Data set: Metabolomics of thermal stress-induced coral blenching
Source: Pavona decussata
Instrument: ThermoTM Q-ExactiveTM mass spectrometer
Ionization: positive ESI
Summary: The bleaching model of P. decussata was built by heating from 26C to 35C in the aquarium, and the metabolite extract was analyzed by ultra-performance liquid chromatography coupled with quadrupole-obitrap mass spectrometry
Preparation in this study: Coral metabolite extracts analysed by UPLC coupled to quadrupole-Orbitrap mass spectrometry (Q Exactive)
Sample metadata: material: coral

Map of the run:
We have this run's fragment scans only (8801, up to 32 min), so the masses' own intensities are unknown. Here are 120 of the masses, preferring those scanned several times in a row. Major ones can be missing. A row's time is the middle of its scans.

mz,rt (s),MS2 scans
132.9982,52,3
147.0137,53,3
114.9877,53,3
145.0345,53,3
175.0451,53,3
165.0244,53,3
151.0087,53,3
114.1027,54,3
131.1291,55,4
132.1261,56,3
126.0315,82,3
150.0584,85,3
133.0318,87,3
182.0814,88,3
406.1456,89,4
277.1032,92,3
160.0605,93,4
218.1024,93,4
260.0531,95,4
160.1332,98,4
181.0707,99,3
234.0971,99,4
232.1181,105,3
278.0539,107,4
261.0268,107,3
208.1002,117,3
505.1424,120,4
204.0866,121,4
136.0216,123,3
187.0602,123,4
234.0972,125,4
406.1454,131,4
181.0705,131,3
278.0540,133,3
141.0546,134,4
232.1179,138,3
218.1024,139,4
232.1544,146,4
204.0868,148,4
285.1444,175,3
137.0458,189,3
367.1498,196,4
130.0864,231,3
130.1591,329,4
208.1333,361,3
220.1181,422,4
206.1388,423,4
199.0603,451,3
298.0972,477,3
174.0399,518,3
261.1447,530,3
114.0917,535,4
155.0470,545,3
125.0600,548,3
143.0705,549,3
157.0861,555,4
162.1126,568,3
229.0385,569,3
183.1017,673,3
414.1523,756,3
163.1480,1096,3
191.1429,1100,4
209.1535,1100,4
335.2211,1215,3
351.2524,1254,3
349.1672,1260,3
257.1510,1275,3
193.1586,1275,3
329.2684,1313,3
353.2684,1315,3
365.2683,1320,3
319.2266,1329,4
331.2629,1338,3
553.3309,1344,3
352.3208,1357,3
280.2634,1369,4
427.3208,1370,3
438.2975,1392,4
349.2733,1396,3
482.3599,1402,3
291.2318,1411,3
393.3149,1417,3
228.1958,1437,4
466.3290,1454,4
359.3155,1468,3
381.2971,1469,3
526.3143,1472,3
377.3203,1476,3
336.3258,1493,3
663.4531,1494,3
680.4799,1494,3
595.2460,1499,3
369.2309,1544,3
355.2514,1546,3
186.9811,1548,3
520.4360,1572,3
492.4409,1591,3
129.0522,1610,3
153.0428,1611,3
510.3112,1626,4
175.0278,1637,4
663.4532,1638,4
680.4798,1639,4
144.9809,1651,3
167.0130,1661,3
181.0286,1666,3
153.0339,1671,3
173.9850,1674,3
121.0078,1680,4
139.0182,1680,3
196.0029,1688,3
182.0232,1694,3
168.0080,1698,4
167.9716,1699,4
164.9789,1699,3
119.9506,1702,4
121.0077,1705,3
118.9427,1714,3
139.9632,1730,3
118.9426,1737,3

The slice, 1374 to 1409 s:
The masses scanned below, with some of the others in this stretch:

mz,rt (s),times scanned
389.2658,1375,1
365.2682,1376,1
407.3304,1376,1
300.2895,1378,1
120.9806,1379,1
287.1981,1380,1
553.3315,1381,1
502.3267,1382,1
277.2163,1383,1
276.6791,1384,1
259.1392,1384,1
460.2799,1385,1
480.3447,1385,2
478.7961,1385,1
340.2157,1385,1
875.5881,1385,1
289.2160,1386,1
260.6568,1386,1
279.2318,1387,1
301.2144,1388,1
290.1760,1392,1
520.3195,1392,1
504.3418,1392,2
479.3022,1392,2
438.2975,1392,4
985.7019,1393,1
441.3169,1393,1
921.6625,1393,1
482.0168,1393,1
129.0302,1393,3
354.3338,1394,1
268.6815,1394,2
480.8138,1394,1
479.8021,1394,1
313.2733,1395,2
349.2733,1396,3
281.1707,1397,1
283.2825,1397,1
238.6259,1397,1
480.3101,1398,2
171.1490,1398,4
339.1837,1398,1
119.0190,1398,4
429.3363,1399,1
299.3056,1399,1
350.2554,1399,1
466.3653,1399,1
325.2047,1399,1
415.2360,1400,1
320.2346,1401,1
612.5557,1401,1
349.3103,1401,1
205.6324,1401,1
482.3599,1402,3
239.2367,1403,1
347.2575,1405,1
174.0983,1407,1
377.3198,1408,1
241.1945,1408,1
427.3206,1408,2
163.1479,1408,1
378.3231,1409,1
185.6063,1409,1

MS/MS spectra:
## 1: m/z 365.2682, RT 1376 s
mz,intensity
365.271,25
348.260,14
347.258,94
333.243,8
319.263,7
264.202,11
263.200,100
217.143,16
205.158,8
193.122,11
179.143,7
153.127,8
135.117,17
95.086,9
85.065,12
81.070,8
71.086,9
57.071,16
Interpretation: C22H37O4+; most likely C22H36O4 as [M+H]+. No structure assigned. Estimated probability 0.75.
Assigned peaks:
  57.071 C4H9+
  71.086 C5H11+
  81.070 C6H9+
  85.065 C5H9O+
  95.086 C7H11+
  135.117 C10H15+
  153.127 C10H17O+
  179.143 C12H19O+
  193.122 C12H17O2+
  205.158 C14H21O+
  217.143 C11H21O4+
  319.263 C21H35O2+ (CH2O2 lost)
  333.243 C21H33O3+ (CH4O lost)
  347.258 C22H35O3+ (H2O lost)
  365.271 C22H37O4+ precursor

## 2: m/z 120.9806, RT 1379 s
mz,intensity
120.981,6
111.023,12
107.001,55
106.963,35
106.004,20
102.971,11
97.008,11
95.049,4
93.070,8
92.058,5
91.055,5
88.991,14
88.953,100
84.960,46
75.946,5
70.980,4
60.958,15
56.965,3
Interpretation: Precursor loses H2O to 102.971, 2 H2O to 84.960.

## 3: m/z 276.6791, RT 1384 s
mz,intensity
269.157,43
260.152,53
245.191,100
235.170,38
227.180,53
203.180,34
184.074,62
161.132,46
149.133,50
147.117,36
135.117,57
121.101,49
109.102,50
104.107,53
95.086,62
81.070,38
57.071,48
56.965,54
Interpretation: Fragments with one fitting formula: 57.071 C4H9+.

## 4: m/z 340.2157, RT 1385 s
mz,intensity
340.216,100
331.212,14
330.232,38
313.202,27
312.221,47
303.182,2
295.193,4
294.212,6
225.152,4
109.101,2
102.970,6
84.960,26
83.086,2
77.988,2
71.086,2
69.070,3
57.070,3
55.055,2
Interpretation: Precursor loses CO to 312.221, CH2O2 to 294.212. Fragments with one fitting formula: 69.070 C5H9+, 57.070 C4H9+.

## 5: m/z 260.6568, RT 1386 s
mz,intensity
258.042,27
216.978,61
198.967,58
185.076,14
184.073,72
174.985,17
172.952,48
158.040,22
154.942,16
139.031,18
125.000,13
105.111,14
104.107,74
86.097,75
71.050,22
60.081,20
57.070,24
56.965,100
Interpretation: Fragments with one fitting formula: 60.081 C3H10N+, 57.070 C4H9+.

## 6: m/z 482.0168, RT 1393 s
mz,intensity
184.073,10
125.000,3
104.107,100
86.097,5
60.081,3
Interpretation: Fragments with one fitting formula: 104.107 C5H14NO+, 86.097 C5H12N+. Possible markers: 104.107 (choline). Candidate ion formulas, none certain: C11H17NO18P+, score 0.15.

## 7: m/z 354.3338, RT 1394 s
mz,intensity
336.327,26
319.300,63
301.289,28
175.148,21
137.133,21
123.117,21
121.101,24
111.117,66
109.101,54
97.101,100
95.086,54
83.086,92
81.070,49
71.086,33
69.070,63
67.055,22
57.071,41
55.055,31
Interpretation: Fragments with one fitting formula: 137.133 C10H17+, 123.117 C9H15+, 121.101 C9H13+, 111.117 C8H15+, 109.101 C8H13+, 97.101 C7H13+, 95.086 C7H11+, 83.086 C6H11+, 81.070 C6H9+, 71.086 C5H11+, 69.070 C5H9+, 67.055 C5H7+, 57.071 C4H9+, 55.055 C4H7+.

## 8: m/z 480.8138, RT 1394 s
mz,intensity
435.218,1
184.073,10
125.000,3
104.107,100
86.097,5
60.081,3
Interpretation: Fragments with one fitting formula: 104.107 C5H14NO+, 86.097 C5H12N+. Possible markers: 104.107 (choline).

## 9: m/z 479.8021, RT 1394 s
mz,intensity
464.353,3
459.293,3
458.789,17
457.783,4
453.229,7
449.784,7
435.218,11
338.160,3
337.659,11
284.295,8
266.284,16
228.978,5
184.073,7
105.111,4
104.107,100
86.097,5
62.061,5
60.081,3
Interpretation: Fragments with one fitting formula: 104.107 C5H14NO+, 86.097 C5H12N+, 62.061 C2H8NO+. Possible markers: 104.107 (choline).

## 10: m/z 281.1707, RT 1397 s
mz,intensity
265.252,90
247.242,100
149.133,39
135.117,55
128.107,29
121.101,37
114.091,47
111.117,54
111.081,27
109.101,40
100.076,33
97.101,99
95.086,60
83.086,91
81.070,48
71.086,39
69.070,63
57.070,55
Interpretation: Fragments with one fitting formula: 128.107 C7H14NO+, 114.091 C6H12NO+, 111.117 C8H15+, 111.081 C7H11O+, 109.101 C8H13+, 100.076 C5H10NO+, 97.101 C7H13+, 95.086 C7H11+, 83.086 C6H11+, 81.070 C6H9+, 71.086 C5H11+, 69.070 C5H9+, 57.070 C4H9+.

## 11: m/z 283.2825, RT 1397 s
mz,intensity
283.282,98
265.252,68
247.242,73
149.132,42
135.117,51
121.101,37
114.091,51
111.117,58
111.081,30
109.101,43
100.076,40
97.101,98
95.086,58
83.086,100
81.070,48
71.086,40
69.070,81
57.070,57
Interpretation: Tentatively the lipid FA 18:1 amide (C18H35NO, [M+H]+). The selected precursor is its M+1 isotope peak. Estimated probability 0.59.

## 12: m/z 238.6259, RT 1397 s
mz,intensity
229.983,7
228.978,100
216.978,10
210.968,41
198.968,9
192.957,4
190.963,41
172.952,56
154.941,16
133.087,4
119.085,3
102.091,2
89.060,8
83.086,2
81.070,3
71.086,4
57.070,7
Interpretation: Likely inorganic or metal-containing ion. Estimated probability 0.80.

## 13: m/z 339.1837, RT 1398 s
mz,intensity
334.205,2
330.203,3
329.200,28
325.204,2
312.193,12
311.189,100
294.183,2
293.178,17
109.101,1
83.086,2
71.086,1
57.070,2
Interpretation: Precursor loses CO to 311.189, CH2O2 to 293.178. Candidate ion formulas, none certain: C15H31O6S+, score 0.67. Top candidate: [M+H]+ of C15H30O6S. If C15H31O6S+: fragment formulas: 311.189 C14H31O5S+, 293.178 C14H29O4S+.

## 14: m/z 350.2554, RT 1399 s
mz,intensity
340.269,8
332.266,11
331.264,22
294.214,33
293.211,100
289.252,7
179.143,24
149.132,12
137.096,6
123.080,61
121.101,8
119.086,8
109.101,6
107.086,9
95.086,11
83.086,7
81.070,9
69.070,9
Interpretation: Fragments with one fitting formula: 123.080 C8H11O+, 121.101 C9H13+, 119.086 C9H11+, 109.101 C8H13+, 107.086 C8H11+, 95.086 C7H11+, 83.086 C6H11+, 81.070 C6H9+, 69.070 C5H9+.

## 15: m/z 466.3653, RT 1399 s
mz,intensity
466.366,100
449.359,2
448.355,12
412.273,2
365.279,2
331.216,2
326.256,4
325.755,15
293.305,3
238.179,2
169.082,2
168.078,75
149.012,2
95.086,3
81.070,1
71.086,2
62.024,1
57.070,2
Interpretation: Ion formula probably C24H53NO5P+. Estimated probability 0.73.
Assigned peaks:
  168.078 C5H15NO3P+
  448.355 C24H51NO4P+ (H2O lost)
  466.366 C24H53NO5P+ precursor

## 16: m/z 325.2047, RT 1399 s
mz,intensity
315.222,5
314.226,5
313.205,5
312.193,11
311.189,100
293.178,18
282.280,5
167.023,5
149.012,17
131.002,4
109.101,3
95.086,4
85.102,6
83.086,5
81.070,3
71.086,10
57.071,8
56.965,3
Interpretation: Precursor loses CH4O to 293.178. Fragments with one fitting formula: 85.102 C6H13+, 71.086 C5H11+.

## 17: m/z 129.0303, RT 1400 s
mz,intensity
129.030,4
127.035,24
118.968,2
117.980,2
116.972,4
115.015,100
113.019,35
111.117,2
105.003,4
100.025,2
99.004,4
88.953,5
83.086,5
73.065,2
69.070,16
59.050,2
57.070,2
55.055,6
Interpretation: Not annotated.

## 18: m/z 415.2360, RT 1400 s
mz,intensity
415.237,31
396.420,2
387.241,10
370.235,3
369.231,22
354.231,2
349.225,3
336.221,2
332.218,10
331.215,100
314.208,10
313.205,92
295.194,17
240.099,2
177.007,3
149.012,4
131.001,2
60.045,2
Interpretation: Precursor loses CO to 387.241, CH2O2 to 369.231.

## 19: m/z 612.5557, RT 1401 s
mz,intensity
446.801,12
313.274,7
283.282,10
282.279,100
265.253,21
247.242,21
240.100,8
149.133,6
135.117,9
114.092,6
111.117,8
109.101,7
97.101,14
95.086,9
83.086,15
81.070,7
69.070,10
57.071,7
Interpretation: Ion formula probably C37H74NO5+. Estimated probability 0.83. Likely class: Glycerolipids.
Assigned peaks:
  57.071 C4H9+
  69.070 C5H9+
  81.070 C6H9+
  83.086 C6H11+
  95.086 C7H11+
  97.101 C7H13+
  109.101 C8H13+
  111.117 C8H15+
  135.117 C10H15+
  149.133 C11H17+
  247.242 C18H31+
  265.253 C18H33O+
  282.279 C18H36NO+
  313.274 C19H37O3+

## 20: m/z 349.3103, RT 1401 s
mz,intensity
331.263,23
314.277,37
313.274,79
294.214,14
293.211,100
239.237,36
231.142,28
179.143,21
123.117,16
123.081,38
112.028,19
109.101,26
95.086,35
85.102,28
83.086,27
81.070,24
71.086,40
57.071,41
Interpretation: Fragments with one fitting formula: 123.117 C9H15+, 123.081 C8H11O+, 109.101 C8H13+, 95.086 C7H11+, 85.102 C6H13+, 83.086 C6H11+, 81.070 C6H9+, 71.086 C5H11+, 57.071 C4H9+.

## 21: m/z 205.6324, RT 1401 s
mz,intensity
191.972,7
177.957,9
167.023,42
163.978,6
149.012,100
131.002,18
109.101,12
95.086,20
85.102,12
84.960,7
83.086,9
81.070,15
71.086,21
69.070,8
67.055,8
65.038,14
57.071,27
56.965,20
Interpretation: Not annotated.

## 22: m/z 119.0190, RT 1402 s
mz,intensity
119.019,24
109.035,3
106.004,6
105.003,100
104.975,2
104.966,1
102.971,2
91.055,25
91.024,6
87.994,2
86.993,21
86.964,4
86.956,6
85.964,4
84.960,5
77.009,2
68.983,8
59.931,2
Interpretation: Reads as magnesium adduct ion (MgC2H7O4+). Estimated probability 0.97.

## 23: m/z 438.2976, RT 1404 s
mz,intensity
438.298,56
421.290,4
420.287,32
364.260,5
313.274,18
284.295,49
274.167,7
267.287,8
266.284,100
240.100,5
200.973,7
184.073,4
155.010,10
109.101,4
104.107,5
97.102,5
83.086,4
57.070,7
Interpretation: Level 3: C21H44NO6P | [M+H]+ | LPE O-16:1 or isomer. (ether lysophosphatidylethanolamine).
Assigned peaks:
  83.086 C6H11+
  97.102 C7H13+
  155.010 C3H8O5P+
  266.284 C18H36N+
  284.295 C18H38NO+
  420.287 C21H43NO5P+ (H2O lost)
  438.298 C21H45NO6P+ precursor

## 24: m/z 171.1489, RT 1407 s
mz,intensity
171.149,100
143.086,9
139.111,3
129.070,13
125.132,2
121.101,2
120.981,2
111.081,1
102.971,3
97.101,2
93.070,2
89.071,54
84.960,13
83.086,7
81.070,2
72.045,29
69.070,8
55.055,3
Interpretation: [M+H]+ of C9H18N2O; best candidate, uncertain: 3-Cyclohexyl-1,1-dimethylurea, CN(C)C(=O)NC1CCCCC1. Estimated probability 0.61.
Structure candidates for C9H18N2O [M+H]+, most likely first:
  3-Cyclohexyl-1,1-dimethylurea, CN(C)C(=O)NC1CCCCC1, p=61%
  something else, p=39%
Assigned peaks:
  55.055 C4H7+
  69.070 C5H9+
  72.045 C3H6NO+ (C6H13N lost)
  83.086 C6H11+ (C3H8N2O lost)
  89.071 C3H9N2O+ (C6H10 lost)
  171.149 C9H19N2O+ precursor

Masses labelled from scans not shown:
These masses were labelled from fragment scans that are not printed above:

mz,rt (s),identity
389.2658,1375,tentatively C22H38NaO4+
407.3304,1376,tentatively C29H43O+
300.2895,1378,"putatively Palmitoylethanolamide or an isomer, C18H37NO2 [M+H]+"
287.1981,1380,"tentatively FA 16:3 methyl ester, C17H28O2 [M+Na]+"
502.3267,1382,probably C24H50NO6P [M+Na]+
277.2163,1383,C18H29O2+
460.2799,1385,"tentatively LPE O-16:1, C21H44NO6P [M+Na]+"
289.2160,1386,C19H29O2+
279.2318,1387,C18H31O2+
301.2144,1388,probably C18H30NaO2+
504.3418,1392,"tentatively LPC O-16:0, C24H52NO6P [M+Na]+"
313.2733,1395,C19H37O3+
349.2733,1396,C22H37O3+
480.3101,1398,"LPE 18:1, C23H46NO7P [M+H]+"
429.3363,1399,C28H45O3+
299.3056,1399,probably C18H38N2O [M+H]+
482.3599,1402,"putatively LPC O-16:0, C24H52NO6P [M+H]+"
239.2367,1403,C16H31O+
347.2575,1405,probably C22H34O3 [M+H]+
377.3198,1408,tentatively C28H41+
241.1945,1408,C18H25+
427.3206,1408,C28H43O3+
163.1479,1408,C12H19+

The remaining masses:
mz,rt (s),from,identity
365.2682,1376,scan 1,probably C22H36O4 [M+H]+
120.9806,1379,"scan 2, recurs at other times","not assigned (perhaps background, or a peak's tail)"
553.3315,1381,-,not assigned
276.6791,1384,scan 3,not assigned
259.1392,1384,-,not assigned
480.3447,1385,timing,probably [M+H]+ of the molecule that gives 502.3267 (C24H50NO6P)
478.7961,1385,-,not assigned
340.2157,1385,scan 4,not assigned
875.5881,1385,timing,probably [2M+H]+ of the molecule that gives 460.2799 (tentatively LPE O-16:1)
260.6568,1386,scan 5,not assigned
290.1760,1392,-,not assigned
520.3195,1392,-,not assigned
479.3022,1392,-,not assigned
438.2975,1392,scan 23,"tentatively LPE O-16:1 or an isomer, C21H44NO6P [M+H]+"
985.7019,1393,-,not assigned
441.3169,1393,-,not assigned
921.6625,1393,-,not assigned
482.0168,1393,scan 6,not assigned
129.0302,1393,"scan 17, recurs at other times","not assigned (perhaps background, or a peak's tail)"
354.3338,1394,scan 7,not assigned
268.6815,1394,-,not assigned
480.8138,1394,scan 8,not assigned
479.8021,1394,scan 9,not assigned
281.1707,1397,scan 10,not assigned
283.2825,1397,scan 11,perhaps an isotope peak of C18H36NO+
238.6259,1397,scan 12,probably an inorganic or metal-containing ion
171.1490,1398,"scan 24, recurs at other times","tentatively 3-Cyclohexyl-1,1-dimethylurea, C9H18N2O [M+H]+ (perhaps background, or a peak's tail)"
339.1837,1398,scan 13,not assigned
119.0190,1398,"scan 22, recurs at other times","probably a magnesium adduct ion (perhaps background, or a peak's tail)"
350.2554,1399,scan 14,not assigned
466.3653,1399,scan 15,tentatively C24H53NO5P+
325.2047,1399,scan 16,not assigned
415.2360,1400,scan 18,not assigned
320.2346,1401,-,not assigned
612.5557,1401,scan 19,tentatively C37H74NO5+
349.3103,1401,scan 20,not assigned
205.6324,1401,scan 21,not assigned
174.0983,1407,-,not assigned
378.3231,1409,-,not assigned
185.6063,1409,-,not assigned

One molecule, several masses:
- At 1382 s, 2 masses probably come from one molecule, C24H50NO6P: 502.3267 [M+Na]+ and 480.3447 [M+H]+.
- At 1385 s, 2 masses probably come from one molecule, tentatively LPE O-16:1 (C21H44NO6P): 460.2799 [M+Na]+ and 875.5881 [2M+H]+.